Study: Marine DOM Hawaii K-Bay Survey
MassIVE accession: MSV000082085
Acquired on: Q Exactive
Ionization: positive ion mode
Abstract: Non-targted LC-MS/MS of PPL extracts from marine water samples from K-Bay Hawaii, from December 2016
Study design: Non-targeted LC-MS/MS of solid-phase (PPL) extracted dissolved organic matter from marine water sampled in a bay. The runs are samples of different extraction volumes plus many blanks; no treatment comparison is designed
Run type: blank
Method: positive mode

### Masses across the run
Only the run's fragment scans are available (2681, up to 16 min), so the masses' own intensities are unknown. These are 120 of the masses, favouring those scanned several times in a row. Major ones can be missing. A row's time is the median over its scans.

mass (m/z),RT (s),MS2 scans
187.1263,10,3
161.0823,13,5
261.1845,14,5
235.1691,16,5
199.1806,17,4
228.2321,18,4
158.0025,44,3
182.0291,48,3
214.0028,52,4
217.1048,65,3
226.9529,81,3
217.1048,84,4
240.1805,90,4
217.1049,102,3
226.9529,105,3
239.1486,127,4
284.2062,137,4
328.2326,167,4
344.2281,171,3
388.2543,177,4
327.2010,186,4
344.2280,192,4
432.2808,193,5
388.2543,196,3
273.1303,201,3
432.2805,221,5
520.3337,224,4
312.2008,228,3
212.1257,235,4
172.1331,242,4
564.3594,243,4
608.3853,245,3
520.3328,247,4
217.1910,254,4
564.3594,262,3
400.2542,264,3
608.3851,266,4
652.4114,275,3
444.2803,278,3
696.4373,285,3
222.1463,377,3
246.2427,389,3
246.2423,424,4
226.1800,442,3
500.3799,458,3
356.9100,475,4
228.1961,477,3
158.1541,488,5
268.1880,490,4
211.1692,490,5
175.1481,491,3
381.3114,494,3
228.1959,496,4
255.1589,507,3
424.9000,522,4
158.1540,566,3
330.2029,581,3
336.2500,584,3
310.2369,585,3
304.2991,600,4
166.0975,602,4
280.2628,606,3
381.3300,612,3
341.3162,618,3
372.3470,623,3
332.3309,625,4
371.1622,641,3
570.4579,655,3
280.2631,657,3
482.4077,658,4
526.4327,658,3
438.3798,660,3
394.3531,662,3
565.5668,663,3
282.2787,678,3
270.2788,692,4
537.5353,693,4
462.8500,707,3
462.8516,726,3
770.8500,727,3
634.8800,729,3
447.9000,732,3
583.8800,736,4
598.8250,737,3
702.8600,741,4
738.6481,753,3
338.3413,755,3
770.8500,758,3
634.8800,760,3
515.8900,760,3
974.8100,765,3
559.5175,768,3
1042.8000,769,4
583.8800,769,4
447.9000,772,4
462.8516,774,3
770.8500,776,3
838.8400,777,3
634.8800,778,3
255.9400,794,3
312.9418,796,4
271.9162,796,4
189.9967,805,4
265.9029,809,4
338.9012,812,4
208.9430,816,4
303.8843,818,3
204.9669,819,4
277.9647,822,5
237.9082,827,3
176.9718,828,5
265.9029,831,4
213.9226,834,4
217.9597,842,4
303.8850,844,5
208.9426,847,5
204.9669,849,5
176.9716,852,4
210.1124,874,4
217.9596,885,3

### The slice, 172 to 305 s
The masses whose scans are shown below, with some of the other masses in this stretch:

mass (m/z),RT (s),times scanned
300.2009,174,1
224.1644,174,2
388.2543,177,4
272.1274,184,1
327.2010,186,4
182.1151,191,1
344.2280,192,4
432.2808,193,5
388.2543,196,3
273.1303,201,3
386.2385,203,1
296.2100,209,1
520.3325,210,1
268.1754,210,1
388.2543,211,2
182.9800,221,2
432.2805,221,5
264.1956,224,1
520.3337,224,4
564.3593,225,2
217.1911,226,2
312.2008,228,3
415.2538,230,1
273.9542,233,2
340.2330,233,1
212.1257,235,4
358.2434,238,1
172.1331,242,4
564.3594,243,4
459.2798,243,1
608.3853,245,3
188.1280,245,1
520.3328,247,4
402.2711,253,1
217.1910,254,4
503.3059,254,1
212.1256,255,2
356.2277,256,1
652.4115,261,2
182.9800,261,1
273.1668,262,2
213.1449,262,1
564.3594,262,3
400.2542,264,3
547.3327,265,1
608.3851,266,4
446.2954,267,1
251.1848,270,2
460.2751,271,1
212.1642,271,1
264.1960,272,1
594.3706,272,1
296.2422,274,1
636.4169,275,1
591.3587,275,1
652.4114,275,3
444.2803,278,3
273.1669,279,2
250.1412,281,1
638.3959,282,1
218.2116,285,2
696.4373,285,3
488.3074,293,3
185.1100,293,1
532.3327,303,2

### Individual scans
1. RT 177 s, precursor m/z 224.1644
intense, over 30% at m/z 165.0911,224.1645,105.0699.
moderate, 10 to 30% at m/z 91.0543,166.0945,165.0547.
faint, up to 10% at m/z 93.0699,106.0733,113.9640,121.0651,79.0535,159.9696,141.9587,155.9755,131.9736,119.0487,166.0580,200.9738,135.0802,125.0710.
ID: Composition C13H22NO2+; not identified further.
Peak assignments: 224.1645 C13H22NO2+ precursor; 165.0911 C10H13O2+ (loss of C3H9N); 105.0699 C8H9+; 93.0699 C7H9+; 91.0543 C7H7+

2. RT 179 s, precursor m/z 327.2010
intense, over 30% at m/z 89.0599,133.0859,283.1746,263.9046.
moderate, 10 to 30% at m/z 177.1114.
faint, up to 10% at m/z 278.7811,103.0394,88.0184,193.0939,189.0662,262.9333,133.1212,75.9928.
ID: heptaethylene glycol, OCCOCCOCCOCCOCCOCCOCCO; C14H30O8, [M+H]+. No standard was run. Likely class: Organooxygen compounds.
Peak assignments: 283.1746 C12H27O7+ (loss of C2H4O); 177.1114 C8H17O4+; 133.0859 C6H13O3+; 103.0394 C4H7O3+; 89.0599 C4H9O2+
Chance of each structure for C14H30O8 [M+H]+: 0.95 heptaethylene glycol, OCCOCCOCCOCCOCCOCCOCCO; 0.05 not listed

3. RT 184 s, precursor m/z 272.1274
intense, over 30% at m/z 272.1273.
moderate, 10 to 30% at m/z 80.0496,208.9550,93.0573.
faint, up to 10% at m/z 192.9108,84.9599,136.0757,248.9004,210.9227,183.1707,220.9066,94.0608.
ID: By mass alone: 136.0757 C8H10NO+, 80.0496 C5H6N+. Often a marker: 136.0757 (tyrosine immonium); isomers are possible.

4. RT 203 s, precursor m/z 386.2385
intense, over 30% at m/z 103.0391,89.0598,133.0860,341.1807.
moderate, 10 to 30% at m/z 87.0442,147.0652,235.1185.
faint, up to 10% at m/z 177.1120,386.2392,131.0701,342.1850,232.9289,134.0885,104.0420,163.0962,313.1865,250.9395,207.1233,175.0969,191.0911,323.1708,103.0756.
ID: Likely formula C16H32O9 ([M+NH4]+, ion C16H36NO9+).
Peak assignments: 386.2392 C16H36NO9+ precursor; 341.1807 C14H29O9+ (loss of C2H7N); 313.1865 C13H29O8+ (loss of C3H7NO); 207.1233 C9H19O5+; 177.1120 C8H17O4+; 175.0969 C8H15O4+; 163.0962 C7H15O4+; 147.0652 C6H11O4+; 133.0860 C6H13O3+; 131.0701 C6H11O3+; 103.0391 C4H7O3+; 89.0598 C4H9O2+; 87.0442 C4H7O2+
Chance of each structure for C16H32O9 [M+NH4]+: 0.14 CCOC(=O)COCCOCCOCCOCCOCCOCCO; 0.86 not listed

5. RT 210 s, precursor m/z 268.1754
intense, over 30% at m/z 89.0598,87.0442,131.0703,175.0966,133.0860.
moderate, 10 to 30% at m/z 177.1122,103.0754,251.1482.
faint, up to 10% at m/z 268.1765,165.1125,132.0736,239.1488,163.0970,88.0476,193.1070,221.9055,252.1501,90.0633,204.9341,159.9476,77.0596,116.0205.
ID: Likely formula C11H22O6 ([M+NH4]+, ion C11H26NO6+).
Peak assignments: 268.1765 C11H26NO6+ precursor; 251.1482 C11H23O6+ (loss of NH3); 239.1488 C10H23O6+ (loss of CH3N); 177.1122 C8H17O4+ (loss of C3H9NO2); 175.0966 C8H15O4+; 165.1125 C7H17O4+; 163.0970 C7H15O4+; 133.0860 C6H13O3+; 131.0703 C6H11O3+; 103.0754 C5H11O2+; 89.0598 C4H9O2+; 87.0442 C4H7O2+
Chance of each structure for C11H22O6 [M+NH4]+: 0.22 COCCOCCOCCOCCOCC=O; 0.14 methyl 3-[2-[2-(2-methoxyethoxy)ethoxy]ethoxy]propanoate, COCCOCCOCCOCCC(=O)OC; 0.64 not listed

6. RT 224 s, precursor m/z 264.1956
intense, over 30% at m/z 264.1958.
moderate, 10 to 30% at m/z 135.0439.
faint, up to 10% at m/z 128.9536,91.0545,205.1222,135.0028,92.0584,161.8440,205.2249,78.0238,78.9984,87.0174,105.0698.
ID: Ion formula probably C16H26NO2+.

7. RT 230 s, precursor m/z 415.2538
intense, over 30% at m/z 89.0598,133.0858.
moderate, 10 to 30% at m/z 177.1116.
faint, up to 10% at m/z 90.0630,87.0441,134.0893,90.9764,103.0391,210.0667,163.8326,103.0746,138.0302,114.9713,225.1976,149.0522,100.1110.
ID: [M+H]+ of C18H38O10. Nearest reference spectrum Nonaethylene glycol, O(CCOCCOCCOCCO)CCOCCOCCOCCOCCO; the fit is partial, so an isomer is as likely. (Organic oxygen compounds > Organooxygen compounds).
Peak assignments: 177.1116 C8H17O4+; 133.0858 C6H13O3+; 89.0598 C4H9O2+; 87.0441 C4H7O2+

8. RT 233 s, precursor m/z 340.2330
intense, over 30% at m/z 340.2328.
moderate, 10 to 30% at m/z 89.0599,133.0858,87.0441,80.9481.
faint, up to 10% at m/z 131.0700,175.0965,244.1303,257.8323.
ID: Likely formula C15H30O7 ([M+NH4]+, ion C15H34NO7+).
Peak assignments: 340.2328 C15H34NO7+ precursor; 175.0965 C8H15O4+; 133.0858 C6H13O3+; 131.0700 C6H11O3+; 89.0599 C4H9O2+; 87.0441 C4H7O2+
Chance of each structure for C15H30O7 [M+NH4]+: 0.23 C=CCOCCOCCOCCOCCOCCOCCO; 0.04 C=C(C)OCCOCCOCCOCCOCCOCCO; 0.73 not listed

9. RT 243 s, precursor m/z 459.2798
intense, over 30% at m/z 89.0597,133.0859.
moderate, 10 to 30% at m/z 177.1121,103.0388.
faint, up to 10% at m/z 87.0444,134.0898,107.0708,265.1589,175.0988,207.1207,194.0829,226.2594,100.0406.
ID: Composition C20H43O11+; not identified further. Likely class: Organooxygen compounds.
Peak assignments: 177.1121 C8H17O4+; 133.0859 C6H13O3+; 103.0388 C4H7O3+; 89.0597 C4H9O2+; 87.0444 C4H7O2+

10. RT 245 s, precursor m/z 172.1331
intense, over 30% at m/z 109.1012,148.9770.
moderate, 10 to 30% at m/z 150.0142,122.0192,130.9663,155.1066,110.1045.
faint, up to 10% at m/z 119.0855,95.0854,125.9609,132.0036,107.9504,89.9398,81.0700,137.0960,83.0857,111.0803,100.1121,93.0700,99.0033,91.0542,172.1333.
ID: Likely formula C9H14O2 ([M+NH4]+, ion C9H18NO2+).
Peak assignments: 172.1333 C9H18NO2+ precursor; 155.1066 C9H15O2+ (loss of NH3); 137.0960 C9H13O+ (loss of H2O + NH3); 119.0855 C9H11+ (loss of 2 H2O + NH3); 109.1012 C8H13+ (loss of CH5NO2); 95.0854 C7H11+ (loss of C2H7NO2); 83.0857 C6H11+ (loss of C3H7NO2); 81.0700 C6H9+ (loss of C3H9NO2)

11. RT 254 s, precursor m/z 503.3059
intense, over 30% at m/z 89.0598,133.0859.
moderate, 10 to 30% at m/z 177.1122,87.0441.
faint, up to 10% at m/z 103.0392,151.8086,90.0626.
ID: undecaethylene glycol, C22H46O12, [M+H]+, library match (level 2). SMILES OCCOCCOCCOCCOCCOCCOCCOCCOCCOCCOCCO. Compound class: Organic oxygen compounds / Organooxygen compounds.
Peak assignments: 177.1122 C8H17O4+; 133.0859 C6H13O3+; 89.0598 C4H9O2+; 87.0441 C4H7O2+

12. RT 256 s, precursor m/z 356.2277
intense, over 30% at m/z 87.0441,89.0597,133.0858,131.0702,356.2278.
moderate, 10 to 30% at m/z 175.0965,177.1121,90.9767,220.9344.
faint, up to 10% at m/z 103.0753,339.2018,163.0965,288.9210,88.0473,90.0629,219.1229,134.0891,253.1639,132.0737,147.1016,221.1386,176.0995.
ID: Likely formula C15H30O8 ([M+NH4]+, ion C15H34NO8+).
Peak assignments: 356.2278 C15H34NO8+ precursor; 339.2018 C15H31O8+ (loss of NH3); 177.1121 C8H17O4+; 175.0965 C8H15O4+; 163.0965 C7H15O4+; 133.0858 C6H13O3+; 131.0702 C6H11O3+; 103.0753 C5H11O2+; 89.0597 C4H9O2+; 87.0441 C4H7O2+
Chance of each structure for C15H30O8 [M+NH4]+: 0.40 COCCOCCOCCOCCOCCOCCC(=O)OC; 0.04 COCCOCCOCCOCCOCCOCCOCC=O; 0.56 not listed

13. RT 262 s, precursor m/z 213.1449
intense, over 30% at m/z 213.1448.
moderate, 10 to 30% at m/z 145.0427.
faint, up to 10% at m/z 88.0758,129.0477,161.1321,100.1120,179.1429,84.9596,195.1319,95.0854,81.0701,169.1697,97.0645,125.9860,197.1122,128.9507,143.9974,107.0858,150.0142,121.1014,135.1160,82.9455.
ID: Not annotated.

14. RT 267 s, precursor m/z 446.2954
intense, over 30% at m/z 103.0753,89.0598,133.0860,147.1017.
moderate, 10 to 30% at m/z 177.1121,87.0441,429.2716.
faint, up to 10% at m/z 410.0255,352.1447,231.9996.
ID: Likely formula C19H40O10 ([M+NH4]+, ion C19H44NO10+). Likely class: Organooxygen compounds.
Peak assignments: 177.1121 C8H17O4+; 147.1017 C7H15O3+; 133.0860 C6H13O3+; 103.0753 C5H11O2+; 89.0598 C4H9O2+; 87.0441 C4H7O2+
Chance of each structure for C19H40O10 [M+NH4]+: 0.50 nonaethylene glycol monomethyl ether, COCCOCCOCCOCCOCCOCCOCCOCCOCCO; 0.50 not listed

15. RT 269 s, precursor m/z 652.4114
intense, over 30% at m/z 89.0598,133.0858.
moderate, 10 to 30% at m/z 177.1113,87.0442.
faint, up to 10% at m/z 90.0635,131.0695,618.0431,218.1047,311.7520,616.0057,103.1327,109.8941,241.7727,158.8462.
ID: [M+NH4]+ of C28H58O15, probably HO-PEG14-OH, OCCOCCOCCOCCOCCOCCOCCOCCOCCOCCOCCOCCOCCOCCO. Likely class: Organooxygen compounds.
Peak assignments: 177.1113 C8H17O4+; 133.0858 C6H13O3+; 89.0598 C4H9O2+; 87.0442 C4H7O2+
Chance of each structure for C28H58O15 [M+NH4]+: 0.85 HO-PEG14-OH, OCCOCCOCCOCCOCCOCCOCCOCCOCCOCCOCCOCCOCCOCCO; 0.15 not listed

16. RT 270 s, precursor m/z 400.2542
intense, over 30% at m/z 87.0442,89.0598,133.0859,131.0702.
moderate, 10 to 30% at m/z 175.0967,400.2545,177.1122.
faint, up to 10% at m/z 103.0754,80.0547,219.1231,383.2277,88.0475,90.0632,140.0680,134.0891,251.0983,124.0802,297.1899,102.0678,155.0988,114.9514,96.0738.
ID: Likely formula C17H34O9 ([M+NH4]+, ion C17H38NO9+).
Peak assignments: 400.2545 C17H38NO9+ precursor; 177.1122 C8H17O4+; 175.0967 C8H15O4+; 133.0859 C6H13O3+; 131.0702 C6H11O3+; 103.0754 C5H11O2+; 89.0598 C4H9O2+; 87.0442 C4H7O2+

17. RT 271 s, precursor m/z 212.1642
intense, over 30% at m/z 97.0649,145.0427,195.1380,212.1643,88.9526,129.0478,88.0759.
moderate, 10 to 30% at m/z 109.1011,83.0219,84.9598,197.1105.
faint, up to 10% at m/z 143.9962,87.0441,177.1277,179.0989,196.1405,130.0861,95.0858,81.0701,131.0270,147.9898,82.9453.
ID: Composition C12H22NO2+; not identified further.
Peak assignments: 212.1643 C12H22NO2+ precursor; 195.1380 C12H19O2+ (loss of NH3); 177.1277 C12H17O+ (loss of H2O + NH3); 130.0861 C6H12NO2+ (loss of C6H10); 109.1011 C8H13+; 97.0649 C6H9O+; 95.0858 C7H11+; 88.0759 C4H10NO+; 87.0441 C4H7O2+; 81.0701 C6H9+

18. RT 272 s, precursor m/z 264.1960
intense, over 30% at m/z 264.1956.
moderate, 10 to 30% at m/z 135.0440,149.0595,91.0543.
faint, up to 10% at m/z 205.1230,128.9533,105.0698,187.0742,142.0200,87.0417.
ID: Composition C16H26NO2+; not identified further.
Peak assignments: 264.1956 C16H26NO2+ precursor; 205.1230 C13H17O2+ (loss of C3H9N); 149.0595 C9H9O2+; 135.0440 C8H7O2+; 105.0698 C8H9+; 91.0543 C7H7+

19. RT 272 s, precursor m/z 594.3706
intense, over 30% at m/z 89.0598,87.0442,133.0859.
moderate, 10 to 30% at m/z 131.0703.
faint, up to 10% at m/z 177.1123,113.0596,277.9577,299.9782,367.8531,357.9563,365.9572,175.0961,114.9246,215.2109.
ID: Likely formula C25H52O14 ([M+NH4]+, ion C25H56NO14+).
Peak assignments: 177.1123 C8H17O4+; 175.0961 C8H15O4+; 133.0859 C6H13O3+; 131.0703 C6H11O3+; 113.0596 C6H9O2+; 89.0598 C4H9O2+; 87.0442 C4H7O2+

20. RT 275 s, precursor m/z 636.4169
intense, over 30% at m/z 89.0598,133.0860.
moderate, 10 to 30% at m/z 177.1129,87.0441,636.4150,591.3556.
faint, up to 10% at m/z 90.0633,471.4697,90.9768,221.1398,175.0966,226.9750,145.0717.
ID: Likely formula C28H58O14 ([M+NH4]+, ion C28H62NO14+). Likely class: Organooxygen compounds.
Peak assignments: 636.4150 C28H62NO14+ precursor; 177.1129 C8H17O4+; 133.0860 C6H13O3+; 89.0598 C4H9O2+; 87.0441 C4H7O2+
Chance of each structure for C28H58O14 [M+NH4]+: 0.19 CCOCCOCCOCCOCCOCCOCCOCCOCCOCCOCCOCCOCCOCCO; 0.13 OCCOCCOCCOCCOCCOCCOCCCCOCCOCCOCCOCCOCCOCCO (in silico); 0.68 not listed

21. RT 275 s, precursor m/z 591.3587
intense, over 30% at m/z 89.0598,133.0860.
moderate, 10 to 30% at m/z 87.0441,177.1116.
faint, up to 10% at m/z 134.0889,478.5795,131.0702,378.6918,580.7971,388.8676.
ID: C26H54O14, seen as [M+H]+. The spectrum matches HO-PEG13-OH, OCCOCCOCCOCCOCCOCCOCCOCCOCCOCCOCCOCCOCCO (MSI level 2).
Peak assignments: 177.1116 C8H17O4+; 133.0860 C6H13O3+; 131.0702 C6H11O3+; 89.0598 C4H9O2+; 87.0441 C4H7O2+

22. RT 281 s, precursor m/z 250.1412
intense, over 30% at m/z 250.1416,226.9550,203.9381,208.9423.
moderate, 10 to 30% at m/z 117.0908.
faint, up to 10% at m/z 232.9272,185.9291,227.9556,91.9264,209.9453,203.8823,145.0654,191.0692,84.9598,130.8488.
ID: Reads as inorganic or metal-containing ion.

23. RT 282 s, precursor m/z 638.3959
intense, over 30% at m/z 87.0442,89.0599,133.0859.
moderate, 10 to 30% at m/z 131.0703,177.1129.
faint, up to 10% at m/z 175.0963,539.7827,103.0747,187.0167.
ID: Likely formula C27H56O15 ([M+NH4]+, ion C27H60NO15+).
Peak assignments: 177.1129 C8H17O4+; 175.0963 C8H15O4+; 133.0859 C6H13O3+; 131.0703 C6H11O3+; 103.0747 C5H11O2+; 89.0599 C4H9O2+; 87.0442 C4H7O2+

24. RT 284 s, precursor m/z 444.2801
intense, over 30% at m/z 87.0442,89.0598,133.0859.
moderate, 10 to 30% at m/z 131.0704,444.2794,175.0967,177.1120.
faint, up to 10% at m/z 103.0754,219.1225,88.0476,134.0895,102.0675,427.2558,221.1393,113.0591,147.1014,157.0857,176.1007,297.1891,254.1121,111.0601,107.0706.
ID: Likely formula C19H38O10 ([M+NH4]+, ion C19H42NO10+).
Peak assignments: 444.2794 C19H42NO10+ precursor; 219.1225 C10H19O5+; 177.1120 C8H17O4+; 175.0967 C8H15O4+; 133.0859 C6H13O3+; 131.0704 C6H11O3+; 103.0754 C5H11O2+; 89.0598 C4H9O2+; 87.0442 C4H7O2+
Chance of each structure for C19H38O10 [M+NH4]+: 0.14 COCCOCCOCCOCCOCCOCCOCCOCCC(=O)OC; 0.05 OCCOCCOCCOCCOCCOCCOCCOCCOCC1CO1; 0.81 not listed

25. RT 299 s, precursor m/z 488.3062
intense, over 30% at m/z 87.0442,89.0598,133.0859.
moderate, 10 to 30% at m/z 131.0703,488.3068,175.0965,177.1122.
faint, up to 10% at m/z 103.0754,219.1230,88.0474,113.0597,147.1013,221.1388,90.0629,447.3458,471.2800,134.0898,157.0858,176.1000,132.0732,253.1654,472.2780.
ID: Likely formula C21H42O11 ([M+NH4]+, ion C21H46NO11+).
Peak assignments: 488.3068 C21H46NO11+ precursor; 219.1230 C10H19O5+; 177.1122 C8H17O4+; 175.0965 C8H15O4+; 133.0859 C6H13O3+; 131.0703 C6H11O3+; 113.0597 C6H9O2+; 103.0754 C5H11O2+; 89.0598 C4H9O2+; 87.0442 C4H7O2+
Chance of each structure: 0.12 OCCOCCOCCOCCOCCOCCOCCOCCOCCOCC1CO1 as [M+NH4]+; 0.09 COCCOCCOCCOCCOCCOCCOCCOCCOCCC(=O)OC as [M+NH4]+; 0.05 NCOCCOCCOCCOCCOCCOCCOCCOCCOCCOCCO as [M+H]+; 0.74 not listed

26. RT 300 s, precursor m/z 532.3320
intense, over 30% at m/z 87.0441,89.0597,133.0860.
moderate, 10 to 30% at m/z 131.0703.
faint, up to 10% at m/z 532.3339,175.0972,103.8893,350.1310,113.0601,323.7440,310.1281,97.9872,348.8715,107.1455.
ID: Likely formula C23H46O12 ([M+NH4]+, ion C23H50NO12+).
Peak assignments: 532.3339 C23H50NO12+ precursor; 175.0972 C8H15O4+; 133.0860 C6H13O3+; 131.0703 C6H11O3+; 113.0601 C6H9O2+; 89.0597 C4H9O2+; 87.0441 C4H7O2+
Chance of each structure for C23H46O12 [M+NH4]+: 0.13 CCOC(=O)CCOCCOCCOCCOCCOCCOCCOCCOCCOCCO; 0.09 OCCOCCOCCOCCOCCOCCOCCOCCOCCOCCOCC1CO1; 0.04 COCCOCCOCCOCCOCCOCCOCCOCCOCCOCCC(=O)OC; 0.74 not listed

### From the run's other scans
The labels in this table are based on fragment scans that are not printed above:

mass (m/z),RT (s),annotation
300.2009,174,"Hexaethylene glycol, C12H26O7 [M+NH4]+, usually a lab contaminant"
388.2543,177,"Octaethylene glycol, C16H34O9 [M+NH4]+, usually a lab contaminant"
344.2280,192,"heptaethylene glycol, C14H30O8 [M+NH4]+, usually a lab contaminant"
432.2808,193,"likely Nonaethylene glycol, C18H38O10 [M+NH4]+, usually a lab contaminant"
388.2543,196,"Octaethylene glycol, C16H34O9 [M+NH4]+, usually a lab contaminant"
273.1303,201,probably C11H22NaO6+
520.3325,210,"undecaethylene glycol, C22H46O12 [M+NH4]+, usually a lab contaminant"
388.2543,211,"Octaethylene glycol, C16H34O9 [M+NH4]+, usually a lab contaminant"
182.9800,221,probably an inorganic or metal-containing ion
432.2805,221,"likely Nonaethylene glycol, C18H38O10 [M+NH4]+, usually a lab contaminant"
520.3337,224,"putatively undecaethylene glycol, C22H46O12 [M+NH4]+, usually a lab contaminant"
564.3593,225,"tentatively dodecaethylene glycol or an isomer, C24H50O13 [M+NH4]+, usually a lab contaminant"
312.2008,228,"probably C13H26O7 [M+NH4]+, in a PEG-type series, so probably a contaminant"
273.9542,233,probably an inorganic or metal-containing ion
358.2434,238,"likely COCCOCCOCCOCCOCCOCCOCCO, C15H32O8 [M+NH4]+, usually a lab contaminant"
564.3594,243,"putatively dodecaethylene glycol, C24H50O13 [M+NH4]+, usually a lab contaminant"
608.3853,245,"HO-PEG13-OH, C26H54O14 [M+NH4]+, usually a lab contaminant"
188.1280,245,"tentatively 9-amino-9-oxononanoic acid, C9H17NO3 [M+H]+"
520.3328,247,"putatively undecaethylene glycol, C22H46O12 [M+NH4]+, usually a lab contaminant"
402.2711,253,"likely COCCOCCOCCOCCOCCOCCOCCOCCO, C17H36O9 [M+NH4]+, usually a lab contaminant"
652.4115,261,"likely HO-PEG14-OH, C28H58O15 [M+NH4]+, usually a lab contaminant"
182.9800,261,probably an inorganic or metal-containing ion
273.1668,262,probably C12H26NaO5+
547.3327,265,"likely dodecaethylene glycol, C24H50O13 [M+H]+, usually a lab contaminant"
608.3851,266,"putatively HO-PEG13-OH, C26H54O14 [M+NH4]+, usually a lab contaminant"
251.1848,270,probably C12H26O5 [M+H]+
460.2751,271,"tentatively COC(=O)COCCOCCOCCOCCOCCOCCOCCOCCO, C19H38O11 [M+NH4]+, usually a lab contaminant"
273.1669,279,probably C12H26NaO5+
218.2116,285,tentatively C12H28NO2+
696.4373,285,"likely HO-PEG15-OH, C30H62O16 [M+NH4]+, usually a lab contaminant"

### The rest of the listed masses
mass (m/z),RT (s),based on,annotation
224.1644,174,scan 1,C13H22NO2+
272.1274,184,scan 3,unlabelled
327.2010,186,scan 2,"heptaethylene glycol, C14H30O8 [M+H]+, usually a lab contaminant"
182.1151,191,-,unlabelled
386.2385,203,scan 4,probably C16H32O9 [M+NH4]+
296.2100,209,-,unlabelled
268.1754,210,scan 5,"probably C11H22O6 [M+NH4]+, in a PEG-type series, so probably a contaminant"
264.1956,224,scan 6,tentatively C16H26NO2+
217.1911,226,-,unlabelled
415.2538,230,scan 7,"tentatively Nonaethylene glycol or an isomer, C18H38O10 [M+H]+, usually a lab contaminant"
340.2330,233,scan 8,probably C15H30O7 [M+NH4]+
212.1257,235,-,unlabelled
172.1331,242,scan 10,probably C9H14O2 [M+NH4]+
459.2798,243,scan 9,"C20H43O11+, in a PEG-type series, so probably a contaminant"
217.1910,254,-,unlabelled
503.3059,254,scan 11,"putatively undecaethylene glycol, C22H46O12 [M+H]+, usually a lab contaminant"
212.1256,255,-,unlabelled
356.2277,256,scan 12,"probably C15H30O8 [M+NH4]+, in a PEG-type series, so probably a contaminant"
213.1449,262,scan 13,unlabelled
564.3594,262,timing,"probably [M+NH4]+ of the molecule that gives 547.3327 (likely dodecaethylene glycol), usually a lab contaminant"
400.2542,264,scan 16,"probably C17H34O9 [M+NH4]+, in a PEG-type series, so probably a contaminant"
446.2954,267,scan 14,probably C19H40O10 [M+NH4]+
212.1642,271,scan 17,C12H22NO2+
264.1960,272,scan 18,C16H26NO2+
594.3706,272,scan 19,probably C25H52O14 [M+NH4]+
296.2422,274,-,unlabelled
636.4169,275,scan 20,probably C28H58O14 [M+NH4]+
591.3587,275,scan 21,"putatively HO-PEG13-OH, C26H54O14 [M+H]+, usually a lab contaminant"
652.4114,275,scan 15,"likely HO-PEG14-OH, C28H58O15 [M+NH4]+, usually a lab contaminant"
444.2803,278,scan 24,"probably C19H38O10 [M+NH4]+, in a PEG-type series, so probably a contaminant"
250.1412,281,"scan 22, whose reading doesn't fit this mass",unlabelled
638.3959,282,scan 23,probably C27H56O15 [M+NH4]+
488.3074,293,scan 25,"probably C21H42O11 [M+NH4]+, in a PEG-type series, so probably a contaminant"
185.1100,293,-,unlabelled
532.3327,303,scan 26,"probably C23H46O12 [M+NH4]+, in a PEG-type series, so probably a contaminant"

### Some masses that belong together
- At 265 s, 2 masses probably come from one molecule, likely dodecaethylene glycol (C24H50O13), usually a lab contaminant: 547.3327 [M+H]+ and 564.3594 [M+NH4]+.